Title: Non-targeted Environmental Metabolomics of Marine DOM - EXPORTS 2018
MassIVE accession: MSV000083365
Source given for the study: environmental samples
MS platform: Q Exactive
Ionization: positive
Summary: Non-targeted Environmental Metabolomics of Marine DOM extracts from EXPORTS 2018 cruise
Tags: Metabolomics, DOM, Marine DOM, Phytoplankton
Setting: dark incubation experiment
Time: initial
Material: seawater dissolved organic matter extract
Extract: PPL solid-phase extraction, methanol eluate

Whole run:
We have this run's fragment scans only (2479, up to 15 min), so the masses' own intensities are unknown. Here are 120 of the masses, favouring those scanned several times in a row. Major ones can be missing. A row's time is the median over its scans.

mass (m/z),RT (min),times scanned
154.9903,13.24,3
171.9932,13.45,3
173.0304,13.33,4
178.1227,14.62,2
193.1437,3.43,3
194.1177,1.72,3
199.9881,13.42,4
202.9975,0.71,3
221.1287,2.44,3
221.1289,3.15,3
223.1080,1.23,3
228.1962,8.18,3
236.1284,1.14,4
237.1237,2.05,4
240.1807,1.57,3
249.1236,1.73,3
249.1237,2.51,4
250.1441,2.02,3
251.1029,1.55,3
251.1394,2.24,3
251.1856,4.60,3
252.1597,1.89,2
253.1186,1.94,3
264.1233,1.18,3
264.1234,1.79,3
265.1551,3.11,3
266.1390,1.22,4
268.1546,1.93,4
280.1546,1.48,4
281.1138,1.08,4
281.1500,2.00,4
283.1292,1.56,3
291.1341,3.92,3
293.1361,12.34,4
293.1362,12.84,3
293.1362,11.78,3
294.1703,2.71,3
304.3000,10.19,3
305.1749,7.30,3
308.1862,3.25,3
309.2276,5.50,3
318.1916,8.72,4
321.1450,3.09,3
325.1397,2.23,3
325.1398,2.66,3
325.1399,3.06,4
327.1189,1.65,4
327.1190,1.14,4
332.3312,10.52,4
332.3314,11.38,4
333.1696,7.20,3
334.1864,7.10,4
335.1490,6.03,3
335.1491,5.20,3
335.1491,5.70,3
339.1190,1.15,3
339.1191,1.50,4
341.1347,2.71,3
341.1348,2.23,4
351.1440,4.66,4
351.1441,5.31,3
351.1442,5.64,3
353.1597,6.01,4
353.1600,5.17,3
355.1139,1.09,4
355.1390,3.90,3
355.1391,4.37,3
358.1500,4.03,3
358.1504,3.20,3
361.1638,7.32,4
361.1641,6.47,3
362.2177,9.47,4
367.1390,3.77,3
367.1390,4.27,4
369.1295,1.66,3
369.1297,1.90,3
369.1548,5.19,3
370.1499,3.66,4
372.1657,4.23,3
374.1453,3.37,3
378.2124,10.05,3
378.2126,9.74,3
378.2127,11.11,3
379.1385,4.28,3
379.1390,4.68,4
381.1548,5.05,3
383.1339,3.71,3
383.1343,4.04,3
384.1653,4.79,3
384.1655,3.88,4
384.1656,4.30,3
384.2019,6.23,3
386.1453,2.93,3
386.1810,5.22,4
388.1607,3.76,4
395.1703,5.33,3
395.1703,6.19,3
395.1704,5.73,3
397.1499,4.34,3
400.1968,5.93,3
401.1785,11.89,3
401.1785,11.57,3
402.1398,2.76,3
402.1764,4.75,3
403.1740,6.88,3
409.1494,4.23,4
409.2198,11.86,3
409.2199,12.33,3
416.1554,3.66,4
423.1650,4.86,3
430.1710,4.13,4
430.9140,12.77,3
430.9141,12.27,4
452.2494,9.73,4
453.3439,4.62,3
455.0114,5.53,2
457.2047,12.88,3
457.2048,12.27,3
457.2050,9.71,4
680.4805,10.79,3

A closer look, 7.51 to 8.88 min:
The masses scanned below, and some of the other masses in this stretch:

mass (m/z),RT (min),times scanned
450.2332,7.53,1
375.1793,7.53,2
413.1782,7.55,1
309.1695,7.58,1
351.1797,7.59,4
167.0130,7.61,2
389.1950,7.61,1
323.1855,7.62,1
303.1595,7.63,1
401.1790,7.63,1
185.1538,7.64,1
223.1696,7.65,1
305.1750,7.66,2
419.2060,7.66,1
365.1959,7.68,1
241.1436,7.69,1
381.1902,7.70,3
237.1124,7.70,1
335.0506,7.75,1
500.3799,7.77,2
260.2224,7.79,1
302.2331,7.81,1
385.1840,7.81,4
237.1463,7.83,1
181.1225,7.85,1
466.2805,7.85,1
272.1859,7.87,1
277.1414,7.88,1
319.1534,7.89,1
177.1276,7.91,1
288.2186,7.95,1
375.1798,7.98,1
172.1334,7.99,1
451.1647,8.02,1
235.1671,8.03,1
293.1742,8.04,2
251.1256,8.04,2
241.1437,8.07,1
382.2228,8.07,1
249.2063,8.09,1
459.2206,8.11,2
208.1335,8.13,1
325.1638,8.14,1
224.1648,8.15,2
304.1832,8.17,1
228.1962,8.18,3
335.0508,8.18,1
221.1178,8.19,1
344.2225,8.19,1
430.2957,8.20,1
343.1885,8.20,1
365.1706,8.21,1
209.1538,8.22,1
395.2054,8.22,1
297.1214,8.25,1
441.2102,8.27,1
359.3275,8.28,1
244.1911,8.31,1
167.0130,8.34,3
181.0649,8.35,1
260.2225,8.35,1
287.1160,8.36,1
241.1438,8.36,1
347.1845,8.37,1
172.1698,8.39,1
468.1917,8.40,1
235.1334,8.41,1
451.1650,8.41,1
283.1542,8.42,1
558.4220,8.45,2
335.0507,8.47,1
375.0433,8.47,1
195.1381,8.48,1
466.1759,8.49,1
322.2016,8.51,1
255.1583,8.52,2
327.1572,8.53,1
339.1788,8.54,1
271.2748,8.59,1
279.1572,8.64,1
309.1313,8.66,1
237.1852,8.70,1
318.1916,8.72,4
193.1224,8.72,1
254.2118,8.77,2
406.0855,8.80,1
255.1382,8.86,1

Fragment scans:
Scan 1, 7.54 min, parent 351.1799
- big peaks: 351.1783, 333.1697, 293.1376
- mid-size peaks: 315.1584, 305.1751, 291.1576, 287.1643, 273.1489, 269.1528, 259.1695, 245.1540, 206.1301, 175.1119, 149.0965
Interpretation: Precursor loses H2O to 333.1697, CH2O2 to 305.1751, C2H4O2 to 291.1576, CH2O2 + H2O to 287.1643. Small ions: 149.0965 C10H13O+. No confident formula. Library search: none.

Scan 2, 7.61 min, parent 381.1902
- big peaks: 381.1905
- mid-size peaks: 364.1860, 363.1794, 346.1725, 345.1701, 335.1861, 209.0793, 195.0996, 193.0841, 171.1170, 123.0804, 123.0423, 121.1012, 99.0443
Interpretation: Tentative composition C20H29O7+.
Peak formulas, by exact mass:
m/z 99.0443 C5H7O2+
m/z 121.1012 C9H13+
m/z 171.1170 C13H15+
m/z 335.1861 C19H27O5+ loss of CH2O2
m/z 345.1701 C20H25O5+ loss of 2 H2O
m/z 363.1794 C20H27O6+ loss of H2O
m/z 381.1905 C20H29O7+ (precursor)

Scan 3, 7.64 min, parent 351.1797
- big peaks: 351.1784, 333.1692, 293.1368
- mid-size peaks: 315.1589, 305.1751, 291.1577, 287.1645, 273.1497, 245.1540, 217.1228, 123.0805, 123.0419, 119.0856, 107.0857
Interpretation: Precursor loses H2O to 333.1692, 2 H2O to 315.1589, CH2O2 to 305.1751, CH2O2 + H2O to 287.1645. Small ions: 119.0856 C9H11+, 107.0857 C8H11+. No confident formula. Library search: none.

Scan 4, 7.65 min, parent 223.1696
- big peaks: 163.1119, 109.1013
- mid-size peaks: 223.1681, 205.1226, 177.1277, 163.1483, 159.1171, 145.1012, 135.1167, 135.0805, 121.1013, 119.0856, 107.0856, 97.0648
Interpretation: Ion formula C14H23O2+; adduct and structure open.
Peak formulas, by exact mass:
m/z 97.0648 C6H9O+ loss of C8H14O
m/z 107.0856 C8H11+ loss of C6H12O2
m/z 109.1013 C8H13+ loss of C6H10O2
m/z 119.0856 C9H11+ loss of C5H12O2
m/z 121.1013 C9H13+ loss of C5H10O2
m/z 135.0805 C9H11O+ loss of C5H12O
m/z 135.1167 C10H15+ loss of C4H8O2
m/z 145.1012 C11H13+
m/z 159.1171 C12H15+
m/z 163.1119 C11H15O+ loss of C3H8O
m/z 163.1483 C12H19+ loss of C2H4O2
m/z 177.1277 C12H17O+ loss of C2H6O
m/z 223.1681 C14H23O2+ (precursor)

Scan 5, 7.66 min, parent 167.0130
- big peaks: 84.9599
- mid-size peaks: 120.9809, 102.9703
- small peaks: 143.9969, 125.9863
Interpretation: Reads as inorganic or metal-containing ion.

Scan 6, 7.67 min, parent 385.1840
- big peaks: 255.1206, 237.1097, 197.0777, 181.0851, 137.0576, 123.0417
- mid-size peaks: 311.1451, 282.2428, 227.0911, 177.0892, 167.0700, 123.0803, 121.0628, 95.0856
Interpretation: Tentative composition C17H30NaO8+.
Peak formulas, by exact mass:
m/z 95.0856 C7H11+
m/z 121.0628 C6H10NaO+
m/z 123.0417 C5H8NaO2+
m/z 137.0576 C6H10NaO2+
m/z 167.0700 C9H11O3+
m/z 177.0892 C9H14NaO2+
m/z 181.0851 C10H13O3+
m/z 197.0777 C8H14NaO4+ loss of C9H16O4
m/z 227.0911 C11H15O5+
m/z 237.1097 C11H18NaO4+ loss of C6H12O4
m/z 255.1206 C11H20NaO5+ loss of C6H10O3

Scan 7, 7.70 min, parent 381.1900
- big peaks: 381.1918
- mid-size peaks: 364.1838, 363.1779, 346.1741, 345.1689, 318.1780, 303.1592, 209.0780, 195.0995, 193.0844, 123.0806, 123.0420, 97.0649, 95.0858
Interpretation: Tentative composition C20H29O7+. A better scan would help confirm this.
Peak formulas, by exact mass:
m/z 95.0858 C7H11+
m/z 97.0649 C6H9O+
m/z 303.1592 C18H23O4+ loss of C2H6O3
m/z 345.1689 C20H25O5+ loss of 2 H2O
m/z 381.1918 C20H29O7+ (precursor)

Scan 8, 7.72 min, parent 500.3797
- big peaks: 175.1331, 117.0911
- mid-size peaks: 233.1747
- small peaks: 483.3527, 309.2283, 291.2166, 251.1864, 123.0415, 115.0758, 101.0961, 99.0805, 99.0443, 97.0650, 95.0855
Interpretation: Likely PPG (8), CC(O)COC(C)COC(C)COC(C)COC(C)COC(C)COC(C)COC(C)CO (C24H50O9, [M+NH4]+). Likely class: Organooxygen compounds.
Chance of each structure for C24H50O9 [M+NH4]+:
76% PPG (8), CC(O)COC(C)COC(C)COC(C)COC(C)COC(C)COC(C)COC(C)CO
5% OCCCOCCCOCCCOCCCOCCCOCCCOCCCOCCCO
4% CC(O)COC(C)COC(C)COC(C)COCC(C)OCC(C)OCC(C)OCC(C)O
15% not listed
Peak formulas, by exact mass:
m/z 97.0650 C6H9O+
m/z 115.0758 C6H11O2+
m/z 117.0911 C6H13O2+
m/z 175.1331 C9H19O3+
m/z 233.1747 C12H25O4+
m/z 483.3527 C24H51O9+ loss of NH3

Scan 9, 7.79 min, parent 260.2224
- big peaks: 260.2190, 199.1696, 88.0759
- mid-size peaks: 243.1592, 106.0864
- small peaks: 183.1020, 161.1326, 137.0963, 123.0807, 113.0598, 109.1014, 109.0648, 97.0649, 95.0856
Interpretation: C14H30NO3+; most likely C14H29NO3 as [M+H]+. No structure assigned. Likely class: Fatty Acyls.
Chance of each structure for C14H29NO3 [M+H]+:
37% N,N-bis(2-hydroxyethyl)decanamide, CCCCCCCCCC(=O)N(CCO)CCO
8% 2-(2-hydroxyethylamino)ethyl decanoate, CCCCCCCCCC(=O)OCCNCCO
55% not listed
Peak formulas, by exact mass:
m/z 88.0759 C4H10NO+ loss of C10H20O2
m/z 95.0856 C7H11+
m/z 97.0649 C6H9O+
m/z 106.0864 C4H12NO2+ loss of C10H18O
m/z 109.0648 C7H9O+
m/z 109.1014 C8H13+
m/z 113.0598 C6H9O2+
m/z 137.0963 C9H13O+
m/z 161.1326 C12H17+
m/z 199.1696 C12H23O2+ loss of C2H7NO

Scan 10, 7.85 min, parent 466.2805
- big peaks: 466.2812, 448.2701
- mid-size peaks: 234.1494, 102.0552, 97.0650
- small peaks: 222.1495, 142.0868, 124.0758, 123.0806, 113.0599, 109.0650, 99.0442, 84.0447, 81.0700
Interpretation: Ion formula C25H40NO7+; adduct and structure open.
Peak formulas, by exact mass:
m/z 81.0700 C6H9+
m/z 84.0447 C4H6NO+
m/z 97.0650 C6H9O+
m/z 99.0442 C5H7O2+
m/z 102.0552 C4H8NO2+
m/z 109.0650 C7H9O+
m/z 113.0599 C6H9O2+
m/z 124.0758 C7H10NO+
m/z 142.0868 C7H12NO2+
m/z 222.1495 C13H20NO2+
m/z 234.1494 C14H20NO2+
m/z 448.2701 C25H38NO6+ loss of H2O
m/z 466.2812 C25H40NO7+ (precursor)

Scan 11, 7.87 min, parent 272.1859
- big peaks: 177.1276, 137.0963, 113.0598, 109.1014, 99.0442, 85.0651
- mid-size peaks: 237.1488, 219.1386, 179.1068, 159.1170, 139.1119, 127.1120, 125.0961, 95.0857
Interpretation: Ion formula C14H26NO4+; adduct and structure open.
Peak formulas, by exact mass:
m/z 85.0651 C5H9O+ loss of C9H17NO3
m/z 95.0857 C7H11+ loss of C7H15NO4
m/z 99.0442 C5H7O2+ loss of C9H19NO2
m/z 109.1014 C8H13+ loss of C6H13NO4
m/z 113.0598 C6H9O2+ loss of C8H17NO2
m/z 125.0961 C8H13O+ loss of C6H13NO3
m/z 127.1120 C8H15O+ loss of C6H11NO3
m/z 137.0963 C9H13O+ loss of C5H13NO3
m/z 139.1119 C9H15O+ loss of C5H11NO3
m/z 159.1170 C12H15+
m/z 177.1276 C12H17O+
m/z 179.1068 C11H15O2+
m/z 219.1386 C14H19O2+ loss of 2 H2O + NH3
m/z 237.1488 C14H21O3+ loss of H2O + NH3

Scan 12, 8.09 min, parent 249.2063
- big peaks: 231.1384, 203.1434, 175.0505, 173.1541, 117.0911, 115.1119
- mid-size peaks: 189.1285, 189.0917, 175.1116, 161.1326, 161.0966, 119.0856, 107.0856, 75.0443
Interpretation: C13H29O4+; most likely C13H28O4 as [M+H]+. No structure assigned. Likely class: Organooxygen compounds.
Peak formulas, by exact mass:
m/z 75.0443 C3H7O2+ loss of C10H22O2
m/z 107.0856 C8H11+
m/z 115.1119 C7H15O+ loss of C6H14O3
m/z 117.0911 C6H13O2+ loss of C7H16O2
m/z 119.0856 C9H11+
m/z 161.1326 C12H17+
m/z 173.1541 C10H21O2+ loss of C3H8O2

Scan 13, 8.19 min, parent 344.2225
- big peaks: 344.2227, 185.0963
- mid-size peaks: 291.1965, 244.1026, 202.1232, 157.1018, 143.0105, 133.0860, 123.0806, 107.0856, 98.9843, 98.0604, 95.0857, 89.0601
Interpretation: Ion formula C21H30NO3+; adduct and structure open.
Peak formulas, by exact mass:
m/z 95.0857 C7H11+
m/z 98.0604 C5H8NO+
m/z 107.0856 C8H11+
m/z 157.1018 C12H13+ loss of C9H17NO3
m/z 185.0963 C13H13O+ loss of C8H17NO2
m/z 202.1232 C13H16NO+ loss of C8H14O2
m/z 291.1965 C18H27O3+ loss of C3H3N
m/z 344.2227 C21H30NO3+ (precursor)

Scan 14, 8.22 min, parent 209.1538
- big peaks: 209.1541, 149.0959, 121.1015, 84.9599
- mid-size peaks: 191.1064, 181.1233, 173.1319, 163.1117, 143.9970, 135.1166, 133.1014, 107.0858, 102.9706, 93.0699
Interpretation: Ion formula C13H21O2+; adduct and structure open.
Peak formulas, by exact mass:
m/z 93.0699 C7H9+ loss of C6H12O2
m/z 107.0858 C8H11+ loss of C5H10O2
m/z 121.1015 C9H13+ loss of C4H8O2
m/z 133.1014 C10H13+ loss of C3H8O2
m/z 135.1166 C10H15+ loss of C3H6O2
m/z 149.0959 C10H13O+ loss of C3H8O
m/z 163.1117 C11H15O+ loss of C2H6O
m/z 173.1319 C13H17+ loss of 2 H2O
m/z 181.1233 C11H17O2+ loss of C2H4
m/z 209.1541 C13H21O2+ (precursor)

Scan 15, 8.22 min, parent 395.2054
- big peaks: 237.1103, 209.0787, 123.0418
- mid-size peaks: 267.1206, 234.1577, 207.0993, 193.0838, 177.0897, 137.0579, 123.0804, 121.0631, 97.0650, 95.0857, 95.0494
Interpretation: Tentative composition C21H31O7+. A better scan would help confirm this. Some main peaks are unassigned, so the spectrum may be mixed.

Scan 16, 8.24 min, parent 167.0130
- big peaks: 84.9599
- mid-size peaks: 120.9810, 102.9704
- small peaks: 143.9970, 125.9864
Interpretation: Reads as inorganic or metal-containing ion.

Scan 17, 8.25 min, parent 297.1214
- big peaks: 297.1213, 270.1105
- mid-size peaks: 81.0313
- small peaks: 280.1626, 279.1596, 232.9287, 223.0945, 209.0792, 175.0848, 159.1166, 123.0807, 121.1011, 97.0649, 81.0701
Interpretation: C15H18N2NaO3+; most likely C15H18N2O3 as [M+Na]+. No structure assigned. Likely class: Benzene and substituted derivatives.
Peak formulas, by exact mass:
m/z 81.0313 C3H6NaO+
m/z 81.0701 C6H9+
m/z 97.0649 C6H9O+
m/z 121.1011 C9H13+ loss of C6H5N2NaO3
m/z 159.1166 C12H15+ loss of C3H3N2NaO3
m/z 175.0848 C8H12N2NaO+ loss of C7H6O2
m/z 270.1105 C14H17NNaO3+ loss of HCN
m/z 297.1213 C15H18N2NaO3+ (precursor)

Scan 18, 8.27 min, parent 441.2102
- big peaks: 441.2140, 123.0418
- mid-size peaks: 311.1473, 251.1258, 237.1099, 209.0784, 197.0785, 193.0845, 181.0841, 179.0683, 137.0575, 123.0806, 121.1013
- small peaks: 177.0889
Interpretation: Small ions: 121.1013 C9H13+. No confident formula. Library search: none.

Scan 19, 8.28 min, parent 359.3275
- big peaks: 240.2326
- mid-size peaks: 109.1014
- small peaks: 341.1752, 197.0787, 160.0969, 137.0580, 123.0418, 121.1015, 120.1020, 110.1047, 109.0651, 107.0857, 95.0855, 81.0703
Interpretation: [M]+ of C20H43N2O3; a weak lead is CCCCCCCCCCCC(=O)NCCC[N+](C)(C)CC(O)CO or something close to it. Likely class: Fatty Acyls.
Peak formulas, by exact mass:
m/z 95.0855 C7H11+
m/z 109.1014 C8H13+
m/z 160.0969 C7H14NO3+ loss of C13H29N
m/z 240.2326 C15H30NO+ loss of C5H13NO2

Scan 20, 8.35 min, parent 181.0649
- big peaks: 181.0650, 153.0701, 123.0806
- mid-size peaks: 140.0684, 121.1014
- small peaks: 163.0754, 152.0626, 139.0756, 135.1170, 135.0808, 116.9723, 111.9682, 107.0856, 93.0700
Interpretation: Tentative composition C13H9O+. Some main peaks are unassigned, so the spectrum may be mixed.

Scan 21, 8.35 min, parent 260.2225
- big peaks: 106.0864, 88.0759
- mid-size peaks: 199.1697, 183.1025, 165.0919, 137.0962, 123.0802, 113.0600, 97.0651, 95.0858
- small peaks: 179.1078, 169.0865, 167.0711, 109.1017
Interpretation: Tentatively N,N-bis(2-hydroxyethyl)decanamide, CCCCCCCCCC(=O)N(CCO)CCO (C14H29NO3, [M+H]+). Likely class: Fatty Acyls.
Chance of each structure for C14H29NO3 [M+H]+:
51% N,N-bis(2-hydroxyethyl)decanamide, CCCCCCCCCC(=O)N(CCO)CCO
49% not listed
Peak formulas, by exact mass:
m/z 88.0759 C4H10NO+ loss of C10H20O2
m/z 95.0858 C7H11+
m/z 97.0651 C6H9O+
m/z 106.0864 C4H12NO2+ loss of C10H18O
m/z 109.1017 C8H13+
m/z 113.0600 C6H9O2+
m/z 137.0962 C9H13O+
m/z 199.1697 C12H23O2+ loss of C2H7NO

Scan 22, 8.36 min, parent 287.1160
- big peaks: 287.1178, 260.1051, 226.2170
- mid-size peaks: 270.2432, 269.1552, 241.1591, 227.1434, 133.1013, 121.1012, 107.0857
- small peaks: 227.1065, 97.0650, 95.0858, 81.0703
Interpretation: Precursor loses HCN to 260.1051. Small ions: 133.1013 C10H13+, 121.1012 C9H13+, 107.0857 C8H11+, 97.0650 C6H9O+, 95.0858 C7H11+, 81.0703 C6H9+. No confident formula. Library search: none.

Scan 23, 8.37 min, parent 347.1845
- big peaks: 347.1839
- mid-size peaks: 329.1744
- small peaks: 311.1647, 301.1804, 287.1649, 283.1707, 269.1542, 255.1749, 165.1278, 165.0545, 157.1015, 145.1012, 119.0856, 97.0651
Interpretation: Tentative composition C20H27O5+.
Peak formulas, by exact mass:
m/z 97.0651 C6H9O+
m/z 119.0856 C9H11+
m/z 145.1012 C11H13+
m/z 157.1015 C12H13+ loss of C8H14O5
m/z 165.0545 C9H9O3+ loss of C11H18O2
m/z 165.1278 C11H17O+ loss of C9H10O4
m/z 255.1749 C18H23O+ loss of C2H4O4
m/z 269.1542 C18H21O2+ loss of C2H6O3
m/z 287.1649 C18H23O3+ loss of C2H4O2
m/z 301.1804 C19H25O3+ loss of CH2O2
m/z 311.1647 C20H23O3+ loss of 2 H2O
m/z 329.1744 C20H25O4+ loss of H2O
m/z 347.1839 C20H27O5+ (precursor)

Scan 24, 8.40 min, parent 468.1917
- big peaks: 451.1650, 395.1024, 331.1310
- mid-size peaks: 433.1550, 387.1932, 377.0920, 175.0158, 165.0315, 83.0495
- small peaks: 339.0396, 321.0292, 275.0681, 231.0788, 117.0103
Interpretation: Precursor loses NH3 to 451.1650, H2O + NH3 to 433.1550. Small ions: 83.0495 C5H7O+. No confident formula. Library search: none.

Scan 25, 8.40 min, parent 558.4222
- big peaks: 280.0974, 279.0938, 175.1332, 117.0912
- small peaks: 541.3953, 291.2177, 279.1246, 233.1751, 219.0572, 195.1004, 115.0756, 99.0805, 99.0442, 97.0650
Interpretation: [M+NH4]+ of C27H56O10; a weak lead is PPG (9), CC(O)COC(C)COC(C)COC(C)COC(C)COC(C)COC(C)COC(C)COC(C)CO or something close to it.
Chance of each structure for C27H56O10 [M+NH4]+:
39% PPG (9), CC(O)COC(C)COC(C)COC(C)COC(C)COC(C)COC(C)COC(C)COC(C)CO
61% not listed
Peak formulas, by exact mass:
m/z 97.0650 C6H9O+
m/z 99.0805 C6H11O+
m/z 115.0756 C6H11O2+
m/z 117.0912 C6H13O2+
m/z 175.1332 C9H19O3+
m/z 233.1751 C12H25O4+

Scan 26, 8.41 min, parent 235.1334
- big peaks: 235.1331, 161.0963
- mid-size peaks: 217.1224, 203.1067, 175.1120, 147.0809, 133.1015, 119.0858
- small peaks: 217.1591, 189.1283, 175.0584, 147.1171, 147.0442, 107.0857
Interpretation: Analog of Eremofortin B (C=C(C)C1CC2(C)C(=CC1=O)C1OC1C(O)C2C); mass difference -14.0157, -CH2. That gives C14H18O3 ([M+H]+). The formula is firmer than the structure.
Peak formulas, by exact mass:
m/z 107.0857 C8H11+ loss of C6H8O3
m/z 119.0858 C9H11+ loss of C5H8O3
m/z 133.1015 C10H13+ loss of C4H6O3
m/z 147.0809 C10H11O+ loss of C4H8O2
m/z 147.1171 C11H15+ loss of C3H4O3
m/z 161.0963 C11H13O+ loss of C3H6O2
m/z 175.1120 C12H15O+ loss of C2H4O2
m/z 189.1283 C13H17O+ loss of CH2O2
m/z 217.1224 C14H17O2+ loss of H2O
m/z 235.1331 C14H19O3+ (precursor)

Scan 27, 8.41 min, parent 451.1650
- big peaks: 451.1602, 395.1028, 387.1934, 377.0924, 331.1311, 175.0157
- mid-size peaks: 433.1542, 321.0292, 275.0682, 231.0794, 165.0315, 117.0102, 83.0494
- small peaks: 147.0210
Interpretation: Tentative composition C19H33O8P2+.
Peak formulas, by exact mass:
m/z 83.0494 C5H7O+
m/z 147.0210 C5H8O3P+
m/z 165.0315 C5H10O4P+
m/z 175.0157 C6H8O4P+
m/z 321.0292 C11H15O7P2+ loss of C8H18O
m/z 377.0924 C15H23O7P2+ loss of C4H10O
m/z 395.1028 C15H25O8P2+ loss of C4H8
m/z 433.1542 C19H31O7P2+ loss of H2O
m/z 451.1602 C19H33O8P2+ (precursor)

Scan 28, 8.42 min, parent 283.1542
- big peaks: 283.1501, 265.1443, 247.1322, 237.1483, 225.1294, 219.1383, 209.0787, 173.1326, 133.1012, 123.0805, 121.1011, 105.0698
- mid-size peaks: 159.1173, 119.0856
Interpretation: Precursor loses 2 H2O to 247.1322, CH2O2 to 237.1483, CH2O2 + H2O to 219.1383, C6H10O5 to 121.1011. Small ions: 173.1326 C13H17+, 159.1173 C12H15+, 133.1012 C10H13+, 121.1011 C9H13+, 119.0856 C9H11+, 105.0698 C8H9+. No confident formula. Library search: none.

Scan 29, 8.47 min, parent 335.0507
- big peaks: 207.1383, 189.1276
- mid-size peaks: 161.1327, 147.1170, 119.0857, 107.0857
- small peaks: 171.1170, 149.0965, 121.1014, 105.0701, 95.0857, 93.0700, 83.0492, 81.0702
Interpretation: Small ions: 121.1014 C9H13+, 119.0857 C9H11+, 107.0857 C8H11+, 105.0701 C8H9+, 95.0857 C7H11+, 93.0700 C7H9+, 83.0492 C5H7O+, 81.0702 C6H9+. No confident formula. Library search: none.

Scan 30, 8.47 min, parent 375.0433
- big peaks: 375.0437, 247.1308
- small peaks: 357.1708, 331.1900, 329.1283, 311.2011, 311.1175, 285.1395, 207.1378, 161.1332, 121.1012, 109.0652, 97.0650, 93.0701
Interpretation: Small ions: 97.0650 C6H9O+, 93.0701 C7H9+. No confident formula. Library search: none.

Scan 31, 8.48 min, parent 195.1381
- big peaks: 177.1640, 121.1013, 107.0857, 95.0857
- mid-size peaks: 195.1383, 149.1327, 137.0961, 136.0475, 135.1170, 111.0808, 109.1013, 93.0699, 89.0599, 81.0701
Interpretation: C12H19O2+; most likely C12H18O2 as [M+H]+. No structure assigned.
Peak formulas, by exact mass:
m/z 81.0701 C6H9+ loss of C6H10O2
m/z 93.0699 C7H9+ loss of C5H10O2
m/z 95.0857 C7H11+ loss of C5H8O2
m/z 107.0857 C8H11+ loss of C4H8O2
m/z 109.1013 C8H13+ loss of C4H6O2
m/z 111.0808 C7H11O+ loss of C5H8O
m/z 121.1013 C9H13+ loss of C3H6O2
m/z 135.1170 C10H15+ loss of C2H4O2
m/z 137.0961 C9H13O+ loss of C3H6O
m/z 149.1327 C11H17+ loss of CH2O2
m/z 195.1383 C12H19O2+ (precursor)

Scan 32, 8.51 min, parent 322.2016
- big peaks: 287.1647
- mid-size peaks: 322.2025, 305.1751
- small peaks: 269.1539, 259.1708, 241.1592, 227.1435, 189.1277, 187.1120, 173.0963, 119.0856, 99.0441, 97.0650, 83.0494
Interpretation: C18H28NO4+; most likely C18H24O4 as [M+NH4]+. No structure assigned.
Chance of each structure for C18H24O4 [M+NH4]+:
14% CC1=CC(=O)C(C)(CCC(=O)O)C2C3CC4CC12CC4(C)O3
13% CC(C=CC1(O)C(C)=C(C2CC2)C(=O)CC1(C)C)=CC(=O)O
6% C=CCC1=C(C)C(O)(C=CC(C)=CC(=O)O)C(C)(C)CC1=O
6% CC12CCC34CC3(CC(=O)O)C(=O)CCC4C1(C)CCC2=O
61% not listed
Peak formulas, by exact mass:
m/z 83.0494 C5H7O+
m/z 119.0856 C9H11+
m/z 187.1120 C13H15O+ loss of C5H13NO3
m/z 227.1435 C16H19O+
m/z 241.1592 C17H21O+
m/z 269.1539 C18H21O2+ loss of 2 H2O + NH3
m/z 287.1647 C18H23O3+ loss of H2O + NH3
m/z 305.1751 C18H25O4+ loss of NH3
m/z 322.2025 C18H28NO4+ (precursor)

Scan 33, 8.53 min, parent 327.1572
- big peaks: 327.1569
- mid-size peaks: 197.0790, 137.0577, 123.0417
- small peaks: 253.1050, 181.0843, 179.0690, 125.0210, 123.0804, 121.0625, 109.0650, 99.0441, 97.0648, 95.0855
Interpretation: Appears at about the same time as scan 32, and together they fit one molecule, C18H24O4, as [M+NH4]+ there and [M+Na]+ here. The ion is then C18H24NaO4+.
Peak formulas, by exact mass:
m/z 95.0855 C7H11+
m/z 97.0648 C6H9O+
m/z 99.0441 C5H7O2+
m/z 109.0650 C7H9O+
m/z 121.0625 C6H10NaO+
m/z 123.0417 C5H8NaO2+
m/z 125.0210 C4H6NaO3+
m/z 137.0577 C6H10NaO2+ loss of C12H14O2
m/z 181.0843 C8H14NaO3+ loss of C10H10O
m/z 197.0790 C8H14NaO4+ loss of C10H10
m/z 327.1569 C18H24NaO4+ (precursor)

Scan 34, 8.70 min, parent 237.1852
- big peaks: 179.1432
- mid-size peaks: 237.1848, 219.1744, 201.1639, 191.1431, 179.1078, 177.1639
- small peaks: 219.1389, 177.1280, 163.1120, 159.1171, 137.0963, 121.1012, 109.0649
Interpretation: Ion formula C15H25O2+; adduct and structure open.
Peak formulas, by exact mass:
m/z 109.0649 C7H9O+ loss of C8H16O
m/z 121.1012 C9H13+ loss of C6H12O2
m/z 137.0963 C9H13O+ loss of C6H12O
m/z 159.1171 C12H15+
m/z 163.1120 C11H15O+ loss of C4H10O
m/z 177.1280 C12H17O+ loss of C3H8O
m/z 177.1639 C13H21+ loss of C2H4O2
m/z 179.1432 C12H19O+ loss of C3H6O
m/z 191.1431 C13H19O+ loss of C2H6O
m/z 201.1639 C15H21+ loss of 2 H2O
m/z 219.1744 C15H23O+ loss of H2O
m/z 237.1848 C15H25O2+ (precursor)

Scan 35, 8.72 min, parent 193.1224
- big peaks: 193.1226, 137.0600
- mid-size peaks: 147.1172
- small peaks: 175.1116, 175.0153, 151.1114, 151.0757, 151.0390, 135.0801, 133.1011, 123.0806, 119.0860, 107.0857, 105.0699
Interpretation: Ion formula C12H17O2+; adduct and structure open.
Peak formulas, by exact mass:
m/z 105.0699 C8H9+ loss of C4H8O2
m/z 107.0857 C8H11+ loss of C4H6O2
m/z 119.0860 C9H11+ loss of C3H6O2
m/z 133.1011 C10H13+ loss of C2H4O2
m/z 135.0801 C9H11O+ loss of C3H6O
m/z 137.0600 C8H9O2+ loss of C4H8
m/z 147.1172 C11H15+ loss of CH2O2
m/z 151.0757 C9H11O2+ loss of C3H6
m/z 151.1114 C10H15O+ loss of C2H2O
m/z 175.1116 C12H15O+ loss of H2O
m/z 193.1226 C12H17O2+ (precursor)

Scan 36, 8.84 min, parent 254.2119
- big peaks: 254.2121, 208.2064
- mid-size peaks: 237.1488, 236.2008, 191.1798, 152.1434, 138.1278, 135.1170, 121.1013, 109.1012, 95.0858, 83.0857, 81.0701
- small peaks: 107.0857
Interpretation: Ion formula C15H28NO2+; adduct and structure open.
Peak formulas, by exact mass:
m/z 81.0701 C6H9+ loss of C9H19NO2
m/z 83.0857 C6H11+ loss of C9H17NO2
m/z 95.0858 C7H11+ loss of C8H17NO2
m/z 107.0857 C8H11+ loss of C7H17NO2
m/z 109.1012 C8H13+ loss of C7H15NO2
m/z 121.1013 C9H13+ loss of C6H15NO2
m/z 135.1170 C10H15+ loss of C5H13NO2
m/z 138.1278 C9H16N+ loss of C6H12O2
m/z 152.1434 C10H18N+ loss of C5H10O2
m/z 191.1798 C14H23+ loss of CH5NO2
m/z 208.2064 C14H26N+ loss of CH2O2
m/z 236.2008 C15H26NO+ loss of H2O
m/z 254.2121 C15H28NO2+ (precursor)

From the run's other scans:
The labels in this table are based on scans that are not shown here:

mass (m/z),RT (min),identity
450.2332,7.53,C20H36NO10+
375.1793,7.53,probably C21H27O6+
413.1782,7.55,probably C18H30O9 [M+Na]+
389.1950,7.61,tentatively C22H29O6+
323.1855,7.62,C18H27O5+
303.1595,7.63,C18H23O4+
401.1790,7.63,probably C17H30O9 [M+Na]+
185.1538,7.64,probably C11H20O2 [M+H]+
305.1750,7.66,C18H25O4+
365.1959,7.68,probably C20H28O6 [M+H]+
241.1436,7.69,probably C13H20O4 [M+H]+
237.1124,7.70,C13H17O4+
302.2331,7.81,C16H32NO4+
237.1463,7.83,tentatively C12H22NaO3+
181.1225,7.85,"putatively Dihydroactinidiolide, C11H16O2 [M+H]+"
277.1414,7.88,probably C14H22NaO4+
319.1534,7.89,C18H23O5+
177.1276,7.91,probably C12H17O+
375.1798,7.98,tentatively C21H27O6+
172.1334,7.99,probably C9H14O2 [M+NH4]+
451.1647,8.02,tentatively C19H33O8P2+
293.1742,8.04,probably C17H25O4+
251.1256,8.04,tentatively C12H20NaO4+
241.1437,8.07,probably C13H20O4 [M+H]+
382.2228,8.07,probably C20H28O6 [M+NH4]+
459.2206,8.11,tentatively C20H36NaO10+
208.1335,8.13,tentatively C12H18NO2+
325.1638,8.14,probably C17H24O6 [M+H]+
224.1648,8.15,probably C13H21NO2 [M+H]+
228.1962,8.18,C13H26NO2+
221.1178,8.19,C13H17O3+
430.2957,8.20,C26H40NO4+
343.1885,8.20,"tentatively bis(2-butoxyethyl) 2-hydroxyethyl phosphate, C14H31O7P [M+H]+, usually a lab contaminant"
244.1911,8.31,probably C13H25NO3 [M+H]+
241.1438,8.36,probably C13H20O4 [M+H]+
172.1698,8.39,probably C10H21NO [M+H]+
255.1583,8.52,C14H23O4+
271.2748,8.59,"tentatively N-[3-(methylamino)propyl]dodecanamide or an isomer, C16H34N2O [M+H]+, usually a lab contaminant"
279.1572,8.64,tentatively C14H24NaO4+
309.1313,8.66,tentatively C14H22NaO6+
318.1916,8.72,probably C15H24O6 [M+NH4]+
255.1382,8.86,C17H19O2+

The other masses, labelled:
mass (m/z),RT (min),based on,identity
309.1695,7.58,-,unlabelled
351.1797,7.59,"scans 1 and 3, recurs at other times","unlabelled (perhaps background, or a peak's tail)"
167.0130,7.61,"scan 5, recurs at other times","probably an inorganic or metal-containing ion (perhaps background, or a peak's tail)"
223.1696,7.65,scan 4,C14H23O2+
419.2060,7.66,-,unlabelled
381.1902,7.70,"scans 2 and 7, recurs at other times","tentatively C20H29O7+ (perhaps background, or a peak's tail)"
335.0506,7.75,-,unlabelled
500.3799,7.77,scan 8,"likely PPG (8), C24H50O9 [M+NH4]+, usually a lab contaminant"
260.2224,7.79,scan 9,probably C14H29NO3 [M+H]+
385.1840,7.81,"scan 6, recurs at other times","tentatively C17H30NaO8+ (perhaps background, or a peak's tail)"
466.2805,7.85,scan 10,C25H40NO7+
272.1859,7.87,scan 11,C14H26NO4+
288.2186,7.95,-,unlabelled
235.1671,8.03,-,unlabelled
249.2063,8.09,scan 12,probably C13H28O4 [M+H]+
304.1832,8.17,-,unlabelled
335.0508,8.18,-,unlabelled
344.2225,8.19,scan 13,C21H30NO3+
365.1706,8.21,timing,"probably [M+Na]+ of the molecule that gives 343.1885 (tentatively bis(2-butoxyethyl) 2-hydroxyethyl phosphate), usually a lab contaminant"
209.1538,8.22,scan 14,C13H21O2+
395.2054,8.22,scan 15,tentatively C21H31O7+ (the spectrum may be mixed)
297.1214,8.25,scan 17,probably C15H18N2O3 [M+Na]+
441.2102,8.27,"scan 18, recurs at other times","unlabelled (perhaps background, or a peak's tail)"
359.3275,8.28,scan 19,"tentatively CCCCCCCCCCCC(=O)NCCC[N+](C)(C)CC(O)CO or an isomer, C20H43N2O3 [M]+, usually a lab contaminant"
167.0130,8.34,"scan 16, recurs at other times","probably an inorganic or metal-containing ion (perhaps background, or a peak's tail)"
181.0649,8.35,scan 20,tentatively C13H9O+ (the spectrum may be mixed)
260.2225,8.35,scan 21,"tentatively N,N-bis(2-hydroxyethyl)decanamide, C14H29NO3 [M+H]+, usually a lab contaminant"
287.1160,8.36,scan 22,unlabelled
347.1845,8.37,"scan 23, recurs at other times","tentatively C20H27O5+ (perhaps background, or a peak's tail)"
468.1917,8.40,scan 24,unlabelled
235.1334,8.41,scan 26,probably C14H18O3 [M+H]+
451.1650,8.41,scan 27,tentatively C19H33O8P2+
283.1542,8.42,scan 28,unlabelled
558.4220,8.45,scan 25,"tentatively PPG (9) or an isomer, C27H56O10 [M+NH4]+, usually a lab contaminant"
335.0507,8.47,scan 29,unlabelled
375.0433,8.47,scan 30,unlabelled
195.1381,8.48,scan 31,probably C12H18O2 [M+H]+
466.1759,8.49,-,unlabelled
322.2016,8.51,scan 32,probably C18H24O4 [M+NH4]+
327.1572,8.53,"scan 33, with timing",probably [M+Na]+ of the molecule that gives 322.2016 (C18H24O4)
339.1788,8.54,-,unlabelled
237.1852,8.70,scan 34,C15H25O2+
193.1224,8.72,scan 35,C12H17O2+
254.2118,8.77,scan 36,C15H28NO2+
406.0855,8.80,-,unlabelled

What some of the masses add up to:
- At 8.20 min, 2 masses probably come from one molecule, tentatively bis(2-butoxyethyl) 2-hydroxyethyl phosphate (C14H31O7P), usually a lab contaminant: 343.1885 [M+H]+ and 365.1706 [M+Na]+.
- At 8.51 min, 2 masses probably come from one molecule, C18H24O4: 322.2016 [M+NH4]+ and 327.1572 [M+Na]+.